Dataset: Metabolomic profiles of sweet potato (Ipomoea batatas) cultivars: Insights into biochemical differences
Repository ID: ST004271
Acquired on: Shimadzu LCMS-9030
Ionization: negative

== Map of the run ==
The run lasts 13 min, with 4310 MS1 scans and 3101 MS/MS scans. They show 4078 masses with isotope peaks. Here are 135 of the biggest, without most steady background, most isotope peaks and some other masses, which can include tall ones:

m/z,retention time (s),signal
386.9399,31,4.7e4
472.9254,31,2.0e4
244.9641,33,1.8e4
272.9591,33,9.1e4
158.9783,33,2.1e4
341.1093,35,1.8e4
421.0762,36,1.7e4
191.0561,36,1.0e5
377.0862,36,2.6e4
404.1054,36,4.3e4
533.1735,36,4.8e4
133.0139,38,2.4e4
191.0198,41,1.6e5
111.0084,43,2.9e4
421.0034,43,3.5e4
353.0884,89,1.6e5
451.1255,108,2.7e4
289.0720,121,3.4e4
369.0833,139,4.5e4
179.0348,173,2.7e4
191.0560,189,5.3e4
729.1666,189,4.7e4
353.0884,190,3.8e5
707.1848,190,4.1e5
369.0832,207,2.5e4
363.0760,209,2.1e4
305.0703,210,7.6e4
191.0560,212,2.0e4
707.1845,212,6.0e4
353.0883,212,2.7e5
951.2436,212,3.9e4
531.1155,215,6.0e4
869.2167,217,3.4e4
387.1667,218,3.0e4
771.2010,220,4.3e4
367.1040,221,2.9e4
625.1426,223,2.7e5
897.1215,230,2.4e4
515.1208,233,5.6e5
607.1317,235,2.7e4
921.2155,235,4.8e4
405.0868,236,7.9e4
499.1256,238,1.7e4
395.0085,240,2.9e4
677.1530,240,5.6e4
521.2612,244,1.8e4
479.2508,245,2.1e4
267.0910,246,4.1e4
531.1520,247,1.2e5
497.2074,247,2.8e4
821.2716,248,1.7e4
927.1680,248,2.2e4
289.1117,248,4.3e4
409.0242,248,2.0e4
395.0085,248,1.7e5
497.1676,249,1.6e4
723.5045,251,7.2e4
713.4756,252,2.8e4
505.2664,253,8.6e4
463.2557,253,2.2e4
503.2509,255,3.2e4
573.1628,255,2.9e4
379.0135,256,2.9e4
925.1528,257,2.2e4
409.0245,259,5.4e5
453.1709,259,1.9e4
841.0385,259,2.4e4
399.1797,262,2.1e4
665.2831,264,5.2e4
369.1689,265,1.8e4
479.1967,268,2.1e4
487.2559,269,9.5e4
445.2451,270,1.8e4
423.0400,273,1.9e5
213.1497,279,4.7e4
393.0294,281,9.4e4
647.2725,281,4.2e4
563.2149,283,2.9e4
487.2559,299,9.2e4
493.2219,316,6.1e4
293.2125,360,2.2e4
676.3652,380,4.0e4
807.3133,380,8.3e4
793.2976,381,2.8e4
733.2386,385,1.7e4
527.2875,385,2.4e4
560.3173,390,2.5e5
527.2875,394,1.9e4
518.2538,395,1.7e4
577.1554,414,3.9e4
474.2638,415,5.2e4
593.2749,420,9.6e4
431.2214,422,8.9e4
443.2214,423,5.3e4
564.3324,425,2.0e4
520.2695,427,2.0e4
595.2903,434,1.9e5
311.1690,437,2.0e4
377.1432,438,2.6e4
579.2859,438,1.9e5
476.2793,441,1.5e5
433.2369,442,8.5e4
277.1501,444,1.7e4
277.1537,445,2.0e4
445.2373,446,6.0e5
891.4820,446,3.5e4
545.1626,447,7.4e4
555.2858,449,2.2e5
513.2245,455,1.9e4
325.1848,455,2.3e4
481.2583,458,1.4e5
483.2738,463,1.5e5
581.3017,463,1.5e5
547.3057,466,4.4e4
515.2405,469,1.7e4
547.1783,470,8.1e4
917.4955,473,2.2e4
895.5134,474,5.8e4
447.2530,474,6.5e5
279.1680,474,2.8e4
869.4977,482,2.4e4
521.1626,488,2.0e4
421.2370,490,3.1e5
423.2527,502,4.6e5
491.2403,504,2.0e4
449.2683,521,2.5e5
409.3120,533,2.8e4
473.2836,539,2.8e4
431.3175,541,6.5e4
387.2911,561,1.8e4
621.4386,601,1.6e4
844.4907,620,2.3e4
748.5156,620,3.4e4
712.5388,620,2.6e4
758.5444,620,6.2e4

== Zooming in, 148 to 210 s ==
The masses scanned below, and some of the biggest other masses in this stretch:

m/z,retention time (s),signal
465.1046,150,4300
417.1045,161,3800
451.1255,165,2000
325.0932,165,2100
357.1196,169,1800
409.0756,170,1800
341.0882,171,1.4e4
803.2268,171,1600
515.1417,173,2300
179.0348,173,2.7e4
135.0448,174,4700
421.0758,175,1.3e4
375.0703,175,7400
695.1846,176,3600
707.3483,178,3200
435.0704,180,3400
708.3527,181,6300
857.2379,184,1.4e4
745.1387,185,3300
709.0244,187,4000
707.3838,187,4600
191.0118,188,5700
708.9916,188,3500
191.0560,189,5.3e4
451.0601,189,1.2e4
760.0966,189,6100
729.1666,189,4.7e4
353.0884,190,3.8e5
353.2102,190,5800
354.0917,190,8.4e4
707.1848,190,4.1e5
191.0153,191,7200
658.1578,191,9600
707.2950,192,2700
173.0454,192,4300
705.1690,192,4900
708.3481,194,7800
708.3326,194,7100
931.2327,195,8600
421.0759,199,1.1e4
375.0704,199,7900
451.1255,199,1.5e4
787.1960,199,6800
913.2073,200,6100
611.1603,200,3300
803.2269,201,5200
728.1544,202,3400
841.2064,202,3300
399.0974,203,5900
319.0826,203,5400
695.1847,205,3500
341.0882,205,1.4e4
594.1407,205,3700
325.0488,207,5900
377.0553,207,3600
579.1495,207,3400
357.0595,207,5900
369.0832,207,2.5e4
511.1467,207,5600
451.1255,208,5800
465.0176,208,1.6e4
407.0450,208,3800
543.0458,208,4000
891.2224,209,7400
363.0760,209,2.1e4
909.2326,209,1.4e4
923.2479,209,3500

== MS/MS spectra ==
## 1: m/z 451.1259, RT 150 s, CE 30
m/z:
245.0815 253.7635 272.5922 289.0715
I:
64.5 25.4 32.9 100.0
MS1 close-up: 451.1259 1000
C21H23O11-; most likely C21H24O11 as [M-H]-. No structure assigned. Confidence 0.89.
Peak assignments: m/z 245.0815 C14H13O4-; m/z 289.0715 C15H13O6-
Possible structures for C21H24O11 [M-H]- (probability): Catechin 7-O-glucopyranoside, OCC1OC(Oc2cc(O)c3c(c2)OC(c2ccc(O)c(O)c2)C(O)C3)C(O)C(O)C1O (24%); Catechin-5-O-glucoside, OCC1OC(Oc2cc(O)cc3c2CC(O)C(c2ccc(O)c(O)c2)O3)C(O)C(O)C1O (13%); Catechin 4'-O-glucopyranoside, OCC1OC(Oc2ccc(C3Oc4cc(O)cc(O)c4CC3O)cc2O)C(O)C(O)C1O (8%); Catechin 3'-glucoside, OCC1OC(Oc2cc(C3Oc4cc(O)cc(O)c4CC3O)ccc2O)C(O)C(O)C1O (7%); something else (48%)

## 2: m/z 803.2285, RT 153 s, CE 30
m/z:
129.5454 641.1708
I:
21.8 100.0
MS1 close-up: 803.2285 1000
Best ion formula, uncertain: C34H43O22-. A better scan would help confirm this. Confidence 0.81.
Peak assignments: m/z 641.1708 C28H33O17-

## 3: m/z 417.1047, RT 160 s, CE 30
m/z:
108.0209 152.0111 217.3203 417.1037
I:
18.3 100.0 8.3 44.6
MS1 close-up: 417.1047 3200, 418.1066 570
[M-H]- of C17H22O12; a weak lead is O=C(O)c1cc(OC2OCC(O)C(O)C2OC2OCC(O)(CO)C2O)ccc1O or something close to it. Confidence 0.52. Class: Organooxygen compounds.
Peak assignments: m/z 108.0209 C6H4O2-•; m/z 152.0111 C7H4O4-•; m/z 417.1037 C17H21O12- (precursor)
Possible structures for C17H22O12 [M-H]- (probability): O=C(O)c1cc(OC2OCC(O)C(O)C2OC2OCC(O)(CO)C2O)ccc1O (30%); something else (70%)

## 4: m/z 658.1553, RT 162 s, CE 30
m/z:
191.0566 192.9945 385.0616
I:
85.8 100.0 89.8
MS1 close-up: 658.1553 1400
Best ion formula, uncertain: C26H32N3O15S-. Confidence 0.66.
Peak assignments: m/z 191.0566 C7H11O6-; m/z 385.0616 C12H17O14-
Possible structures for C26H33N3O15S [M-H]- (probability): NC(CCC(=O)NC(CSc1cc(C=CC(=O)OC2CC(O)(C(=O)O)CC(O)C2O)cc(O)c1O)C(=O)NCC(=O)O)C(=O)O (in silico) (10%); NC(CCC(=O)NC(CSc1c(C=CC(=O)OC2CC(O)(C(=O)O)CC(O)C2O)ccc(O)c1O)C(=O)NCC(=O)O)C(=O)O (in silico) (6%); something else (84%)

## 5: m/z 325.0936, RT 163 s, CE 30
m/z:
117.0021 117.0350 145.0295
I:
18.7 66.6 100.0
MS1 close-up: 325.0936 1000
Best ion formula, uncertain: C15H17O8-. A better scan would help confirm this. Confidence 0.70.
Peak assignments: m/z 117.0350 C8H5O-; m/z 145.0295 C9H5O2-
Possible structures for C15H18O8 [M-H]- (probability): O=C(C=Cc1ccc(O)cc1)OC1C(O)C(O)C(O)C(O)C1O (23%); O=C(C=Cc1ccc(O)cc1)OC1C(O)OC(CO)C(O)C1O (7%); O=C(C=Cc1ccc(O)cc1)OCC1OC(O)C(O)C(O)C1O (5%); 3-O-(cis-4-coumaroyl)-glucopyranose, O=C(C=Cc1ccc(O)cc1)OC1C(O)C(O)OC(CO)C1O (3%); something else (62%)

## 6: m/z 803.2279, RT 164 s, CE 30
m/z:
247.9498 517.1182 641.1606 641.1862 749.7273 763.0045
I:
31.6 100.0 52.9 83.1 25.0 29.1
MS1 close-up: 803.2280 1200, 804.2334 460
Best ion formula, uncertain: C34H43O22-. Confidence 0.84.
Peak assignments: m/z 517.1182 C21H25O15-; m/z 641.1862 C32H33O14-

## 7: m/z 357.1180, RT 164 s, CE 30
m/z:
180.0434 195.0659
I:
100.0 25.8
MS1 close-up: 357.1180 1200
C16H21O9-; most likely C16H22O9 as [M-H]-. No structure assigned. Confidence 0.99. Class: Organooxygen compounds.
Peak assignments: m/z 180.0434 C9H8O4-•; m/z 195.0659 C10H11O4-

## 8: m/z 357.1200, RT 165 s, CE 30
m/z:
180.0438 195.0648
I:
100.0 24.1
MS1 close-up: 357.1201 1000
Best ion formula, uncertain: C16H21O9-. A better scan would help confirm this.

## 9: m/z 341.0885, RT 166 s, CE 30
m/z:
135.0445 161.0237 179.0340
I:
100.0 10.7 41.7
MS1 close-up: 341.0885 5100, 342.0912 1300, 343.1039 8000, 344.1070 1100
Likely Caffeic acid hexoside, O=C(C=Cc1ccc(O)c(O)c1)OC1OC(CO)C(O)C(O)C1O or a close isomer (C15H18O9, [M-H]-). Confidence 0.81.
Peak assignments: m/z 135.0445 C8H7O2-; m/z 161.0237 C9H5O3-; m/z 179.0340 C9H7O4-
Possible structures for C15H18O9 [M-H]- (probability): Caffeic acid hexoside, O=C(C=Cc1ccc(O)c(O)c1)OC1OC(CO)C(O)C(O)C1O (13%); O=C(C=Cc1ccc(O)c(O)c1)OC1C(O)C(O)C(O)C(O)C1O (5%); O=CC(OC(=O)C=Cc1ccc(O)c(O)c1)C(O)C(O)C(O)CO (5%); Glucocaffeic acid, O=C(O)C=Cc1ccc(OC2OC(CO)C(O)C(O)C2O)c(O)c1 (4%); Caffeic acid 3-glucoside, O=C(O)C=Cc1ccc(O)c(OC2OC(CO)C(O)C(O)C2O)c1 (3%); something else (70%)

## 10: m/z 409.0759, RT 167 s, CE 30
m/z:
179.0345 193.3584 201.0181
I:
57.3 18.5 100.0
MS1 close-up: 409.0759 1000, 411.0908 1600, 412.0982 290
Comes out with scan 9, and together they fit one molecule, C15H18O9, as [M-H]- there and [M-H+HCOONa]- here. Likely Caffeic acid hexoside, O=C(C=Cc1ccc(O)c(O)c1)OC1OC(CO)C(O)C(O)C1O or a close isomer (C15H18O9, [M-H+HCOONa]-). Another ion of the same compound would help confirm this. Confidence 0.74.
Peak assignments: m/z 179.0345 C9H7O4-

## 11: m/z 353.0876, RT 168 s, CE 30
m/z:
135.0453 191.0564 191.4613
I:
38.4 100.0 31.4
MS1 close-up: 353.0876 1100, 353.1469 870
[M-H]- of C16H18O9, probably Chlorogenic Acid, O=C(C=Cc1ccc(O)c(O)c1)OC1CC(O)(C(=O)O)CC(O)C1O. Confidence 0.84. Class: Cinnamic acids and derivatives.
Peak assignments: m/z 135.0453 C8H7O2- (*C=Cc1ccc(O)c(O)c1); m/z 191.0564 C7H11O6- quinate
Possible structures for C16H18O9 [M-H]- (probability): Chlorogenic Acid, O=C(C=Cc1ccc(O)c(O)c1)OC1CC(O)(C(=O)O)CC(O)C1O (84%); Cryptochlorogenic acid, O=C(C=Cc1ccc(O)c(O)c1)OC1C(O)CC(O)(C(=O)O)CC1O (4%); something else (12%)

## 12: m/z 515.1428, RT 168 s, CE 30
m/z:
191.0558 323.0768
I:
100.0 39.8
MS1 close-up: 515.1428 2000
Ion formula C22H27O14-; adduct and structure open. Confidence 0.98.
Peak assignments: m/z 191.0558 C7H11O6-; m/z 323.0768 C15H15O8-

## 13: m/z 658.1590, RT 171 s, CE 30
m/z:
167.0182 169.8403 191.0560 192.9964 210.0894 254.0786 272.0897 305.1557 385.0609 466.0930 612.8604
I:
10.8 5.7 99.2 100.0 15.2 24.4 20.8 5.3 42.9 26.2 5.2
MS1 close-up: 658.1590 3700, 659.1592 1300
Best ion formula, uncertain: C26H32N3O15S-. Confidence 0.66.
Peak assignments: m/z 191.0560 C7H11O6-; m/z 192.9964 C9H5O3S-; m/z 210.0894 C11H14O4-•; m/z 254.0786 C10H12N3O5-; m/z 272.0897 C12H16O7-•

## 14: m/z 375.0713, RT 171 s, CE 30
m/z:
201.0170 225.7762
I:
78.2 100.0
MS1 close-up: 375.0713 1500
Best ion formula, uncertain: C16H16NaO9-. Another ion of the same compound would help confirm this. Some main peaks are unassigned, so the spectrum may be mixed.

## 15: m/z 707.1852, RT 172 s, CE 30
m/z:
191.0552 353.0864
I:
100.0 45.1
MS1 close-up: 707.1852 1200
Comes out with scan 11, and together they fit one molecule, C16H18O9, as [M-H]- there and [2M-H]- here. So this ion is probably C32H35O18-.
Peak assignments: m/z 191.0552 C7H11O6-; m/z 353.0864 C16H17O9-

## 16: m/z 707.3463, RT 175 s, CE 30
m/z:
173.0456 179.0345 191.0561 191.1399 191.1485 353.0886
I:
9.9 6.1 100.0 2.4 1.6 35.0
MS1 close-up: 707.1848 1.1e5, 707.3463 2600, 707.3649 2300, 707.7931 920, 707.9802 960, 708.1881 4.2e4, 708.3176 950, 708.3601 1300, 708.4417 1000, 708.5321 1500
Small ions: 173.0456 C7H9O5-. Tentative formulas, best first: C41H47N4O7- 0.20. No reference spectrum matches. The spectrum may be mixed.

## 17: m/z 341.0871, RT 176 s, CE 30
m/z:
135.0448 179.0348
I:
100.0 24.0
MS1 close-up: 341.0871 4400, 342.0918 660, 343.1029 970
Likely Caffeic acid hexoside, O=C(C=Cc1ccc(O)c(O)c1)OC1OC(CO)C(O)C(O)C1O or a close isomer (C15H18O9, [M-H]-). Confidence 0.81.
Peak assignments: m/z 135.0448 C8H7O2-; m/z 179.0348 C9H7O4-
Possible structures for C15H18O9 [M-H]- (probability): Caffeic acid hexoside, O=C(C=Cc1ccc(O)c(O)c1)OC1OC(CO)C(O)C(O)C1O (13%); O=C(C=Cc1ccc(O)c(O)c1)OC1C(O)C(O)C(O)C(O)C1O (5%); O=CC(OC(=O)C=Cc1ccc(O)c(O)c1)C(O)C(O)C(O)CO (5%); Glucocaffeic acid, O=C(O)C=Cc1ccc(OC2OC(CO)C(O)C(O)C2O)c(O)c1 (4%); Caffeic acid 3-glucoside, O=C(O)C=Cc1ccc(O)c(OC2OC(CO)C(O)C(O)C2O)c1 (3%); something else (70%)

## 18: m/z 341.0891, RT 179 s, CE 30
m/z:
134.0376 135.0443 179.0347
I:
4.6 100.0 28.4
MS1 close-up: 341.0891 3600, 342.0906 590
C15H17O9-; most likely C15H18O9 as [M-H]-. No structure assigned. Confidence 0.99. Class: Organooxygen compounds.
Peak assignments: m/z 135.0443 C8H7O2-; m/z 179.0347 C9H7O4-
Possible structures for C15H18O9 [M-H]- (probability): Glucocaffeic acid, O=C(O)C=Cc1ccc(OC2OC(CO)C(O)C(O)C2O)c(O)c1 (10%); Caffeic acid hexoside, O=C(C=Cc1ccc(O)c(O)c1)OC1OC(CO)C(O)C(O)C1O (10%); Caffeic acid 3-glucoside, O=C(O)C=Cc1ccc(O)c(OC2OC(CO)C(O)C(O)C2O)c1 (6%); something else (74%)

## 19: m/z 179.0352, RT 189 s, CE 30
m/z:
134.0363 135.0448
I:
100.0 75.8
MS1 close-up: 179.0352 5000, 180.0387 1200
Likely Caffeic acid, O=C(O)C=Cc1ccc(O)c(O)c1 or a close isomer (C9H8O4, [M-H]-). Confidence 0.84.
Peak assignments: m/z 134.0363 C8H6O2-•; m/z 135.0448 C8H7O2- loss of CO2
Possible structures for C9H8O4 [M-H]- (probability): Caffeic acid, O=C(O)C=Cc1ccc(O)c(O)c1 (37%); something else (63%)

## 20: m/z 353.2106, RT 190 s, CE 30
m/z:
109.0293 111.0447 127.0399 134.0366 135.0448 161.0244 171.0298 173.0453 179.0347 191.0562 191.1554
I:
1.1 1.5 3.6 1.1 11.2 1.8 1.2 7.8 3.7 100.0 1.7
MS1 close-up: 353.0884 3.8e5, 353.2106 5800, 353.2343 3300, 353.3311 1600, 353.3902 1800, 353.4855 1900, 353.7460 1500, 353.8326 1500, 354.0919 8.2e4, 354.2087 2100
Tentative formulas, best first: C16H34O6P- 0.89. Top candidate: [M-H]- of C16H35O6P. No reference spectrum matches. The spectrum may be mixed.

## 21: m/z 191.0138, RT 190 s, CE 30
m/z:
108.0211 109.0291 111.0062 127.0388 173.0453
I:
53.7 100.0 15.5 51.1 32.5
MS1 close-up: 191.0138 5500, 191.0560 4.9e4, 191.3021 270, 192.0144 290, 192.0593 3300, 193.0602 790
No confident formula. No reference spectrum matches. The spectrum may be mixed.

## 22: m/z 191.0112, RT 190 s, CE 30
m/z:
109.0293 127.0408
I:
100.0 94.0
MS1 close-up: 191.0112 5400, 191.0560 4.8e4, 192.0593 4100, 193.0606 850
Best ion formula, uncertain: C7H8ClO4-. Confidence 0.52. The spectrum may be mixed.
Peak assignments: m/z 109.0293 C6H5O2- loss of CH3ClO2; m/z 127.0408 C6H7O3- loss of CHClO

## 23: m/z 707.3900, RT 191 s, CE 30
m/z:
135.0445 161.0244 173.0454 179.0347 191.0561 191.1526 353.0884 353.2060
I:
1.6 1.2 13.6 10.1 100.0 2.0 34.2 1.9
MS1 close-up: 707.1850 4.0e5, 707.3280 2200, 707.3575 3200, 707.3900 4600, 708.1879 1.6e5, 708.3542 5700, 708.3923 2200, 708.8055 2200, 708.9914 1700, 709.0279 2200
Small ions: 173.0454 C7H9O5-. Tentative formulas, best first: C33H60N2O12P- 0.11. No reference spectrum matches. The spectrum may be mixed.

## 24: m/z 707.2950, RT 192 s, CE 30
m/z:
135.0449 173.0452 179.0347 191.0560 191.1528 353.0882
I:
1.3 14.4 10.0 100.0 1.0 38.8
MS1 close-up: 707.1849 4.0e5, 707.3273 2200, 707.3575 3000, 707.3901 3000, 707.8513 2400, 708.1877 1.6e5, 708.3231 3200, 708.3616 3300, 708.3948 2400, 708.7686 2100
Tentative formulas, best first: C35H47O15- 0.57. Top candidate: [M-H]- of C35H48O15. If C35H47O15-: peaks explained: 353.0882 C16H17O9-, 191.0560 C7H11O6-, 179.0347 C9H7O4-, 173.0452 C7H9O5-. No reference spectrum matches. The spectrum may be mixed.

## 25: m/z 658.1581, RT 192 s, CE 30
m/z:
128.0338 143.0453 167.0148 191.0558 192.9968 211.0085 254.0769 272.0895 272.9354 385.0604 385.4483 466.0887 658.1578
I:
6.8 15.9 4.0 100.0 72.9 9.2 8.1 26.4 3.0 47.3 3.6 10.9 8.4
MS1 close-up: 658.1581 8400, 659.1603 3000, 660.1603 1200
Best ion formula, uncertain: C26H32N3O15S-. Confidence 0.66.
Peak assignments: m/z 143.0453 C5H7N2O3-; m/z 191.0558 C7H11O6-; m/z 192.9968 C9H5O3S-; m/z 211.0085 C5H7O9-; m/z 272.0895 C12H16O7-•; m/z 658.1578 C26H32N3O15S- (precursor)

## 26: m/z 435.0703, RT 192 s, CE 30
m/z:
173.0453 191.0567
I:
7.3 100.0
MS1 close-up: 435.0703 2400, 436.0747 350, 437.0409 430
Best ion formula, uncertain: C17H20ClO11-. Another ion of the same compound would help confirm this. Confidence 0.68.
Peak assignments: m/z 173.0453 C7H9O5-; m/z 191.0567 C7H11O6-

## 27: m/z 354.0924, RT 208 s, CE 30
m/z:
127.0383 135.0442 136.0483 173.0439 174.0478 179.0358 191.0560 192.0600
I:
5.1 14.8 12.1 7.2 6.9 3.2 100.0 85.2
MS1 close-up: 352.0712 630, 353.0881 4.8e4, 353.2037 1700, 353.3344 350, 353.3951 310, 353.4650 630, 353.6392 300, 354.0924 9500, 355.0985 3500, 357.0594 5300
[M-H]- of C16H18O9, probably Chlorogenic Acid, O=C(C=Cc1ccc(O)c(O)c1)OC1CC(O)(C(=O)O)CC(O)C1O. Confidence 0.80. Class: Cinnamic acids and derivatives. The selected precursor is its M+1 isotope peak.

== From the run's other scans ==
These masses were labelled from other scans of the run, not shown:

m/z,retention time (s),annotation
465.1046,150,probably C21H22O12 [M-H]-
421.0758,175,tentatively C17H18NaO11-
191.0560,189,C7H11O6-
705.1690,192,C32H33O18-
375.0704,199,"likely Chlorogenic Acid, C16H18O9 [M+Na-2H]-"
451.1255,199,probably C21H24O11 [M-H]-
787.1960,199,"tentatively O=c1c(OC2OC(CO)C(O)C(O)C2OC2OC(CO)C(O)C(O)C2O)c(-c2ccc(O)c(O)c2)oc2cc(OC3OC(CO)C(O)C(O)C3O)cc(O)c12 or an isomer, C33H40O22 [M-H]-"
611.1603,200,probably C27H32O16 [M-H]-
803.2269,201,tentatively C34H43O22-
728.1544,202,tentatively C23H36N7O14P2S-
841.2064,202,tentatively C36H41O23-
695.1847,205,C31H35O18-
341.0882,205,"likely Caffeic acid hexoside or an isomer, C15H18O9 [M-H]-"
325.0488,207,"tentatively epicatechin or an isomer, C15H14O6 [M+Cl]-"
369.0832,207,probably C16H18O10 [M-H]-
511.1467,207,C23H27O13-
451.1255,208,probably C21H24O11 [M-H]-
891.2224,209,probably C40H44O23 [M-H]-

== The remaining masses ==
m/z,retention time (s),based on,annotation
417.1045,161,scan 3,"tentatively O=C(O)c1cc(OC2OCC(O)C(O)C2OC2OCC(O)(CO)C2O)ccc1O or an isomer, C17H22O12 [M-H]-"
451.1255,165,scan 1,probably C21H24O11 [M-H]-
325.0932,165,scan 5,tentatively C15H17O8-
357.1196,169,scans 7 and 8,probably C16H22O9 [M-H]-
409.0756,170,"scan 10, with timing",probably [M-H+HCOONa]- of the molecule that gives 341.0882 (likely Caffeic acid hexoside or an isomer)
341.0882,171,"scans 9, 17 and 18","likely Caffeic acid hexoside or an isomer, C15H18O9 [M-H]-"
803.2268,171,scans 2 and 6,tentatively C34H43O22-
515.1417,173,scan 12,C22H27O14-
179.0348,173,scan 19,"likely Caffeic acid or an isomer, C9H8O4 [M-H]-"
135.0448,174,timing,probably an in-source fragment of the molecule that gives 179.0348 (likely Caffeic acid or an isomer)
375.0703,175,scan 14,tentatively C16H16NaO9- (the spectrum may be mixed)
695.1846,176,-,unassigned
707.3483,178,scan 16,unassigned
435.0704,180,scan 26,tentatively C17H20ClO11-
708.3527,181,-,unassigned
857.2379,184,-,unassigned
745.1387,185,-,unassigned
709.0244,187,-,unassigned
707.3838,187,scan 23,unassigned
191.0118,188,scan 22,tentatively C7H8ClO4- (the spectrum may be mixed)
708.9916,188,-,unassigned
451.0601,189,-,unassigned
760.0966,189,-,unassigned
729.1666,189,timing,probably [2M+Na-2H]- of the molecule that gives 353.0884 (likely Chlorogenic Acid)
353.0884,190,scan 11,"likely Chlorogenic Acid, C16H18O9 [M-H]-"
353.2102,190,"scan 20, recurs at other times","unassigned (perhaps background, or a peak's tail)"
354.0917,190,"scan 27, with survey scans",probably an isotope peak of 353.0884
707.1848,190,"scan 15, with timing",probably [2M-H]- of the molecule that gives 353.0884 (likely Chlorogenic Acid)
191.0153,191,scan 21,unassigned
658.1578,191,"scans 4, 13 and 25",tentatively C26H32N3O15S-
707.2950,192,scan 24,unassigned
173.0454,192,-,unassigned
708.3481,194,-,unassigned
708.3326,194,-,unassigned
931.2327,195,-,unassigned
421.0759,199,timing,probably [M-H+HCOONa]- of the molecule that gives 375.0704 (likely Chlorogenic Acid)
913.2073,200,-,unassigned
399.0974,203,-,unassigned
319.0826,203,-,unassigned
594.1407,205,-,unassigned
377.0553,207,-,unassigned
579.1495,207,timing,probably [2M-H]- of the molecule that gives 325.0488 (tentatively epicatechin or an isomer)
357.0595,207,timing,probably [M-H+HCOONa]- of the molecule that gives 325.0488 (tentatively epicatechin or an isomer)
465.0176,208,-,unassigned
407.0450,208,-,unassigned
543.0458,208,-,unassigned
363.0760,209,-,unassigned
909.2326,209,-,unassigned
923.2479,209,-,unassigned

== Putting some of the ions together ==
- At 171 s, 2 masses probably come from one molecule, likely Caffeic acid hexoside or an isomer (C15H18O9): 341.0882 [M-H]- and 409.0756 [M-H+HCOONa]-.
- At 173 s, 2 masses probably come from one molecule, likely Caffeic acid or an isomer (C9H8O4): 179.0348 [M-H]- and 135.0448 fragment.
- At 190 s, 3 masses probably come from one molecule, likely Chlorogenic Acid (C16H18O9): 353.0884 [M-H]-, 707.1848 [2M-H]- and 729.1666 [2M+Na-2H]-.
- At 199 s, 2 masses probably come from one molecule, likely Chlorogenic Acid (C16H18O9): 375.0704 [M+Na-2H]- and 421.0759 [M-H+HCOONa]-.
- At 207 s, 3 masses probably come from one molecule, tentatively epicatechin or an isomer (C15H14O6): 325.0488 [M+Cl]-, 357.0595 [M-H+HCOONa]- and 579.1495 [2M-H]-.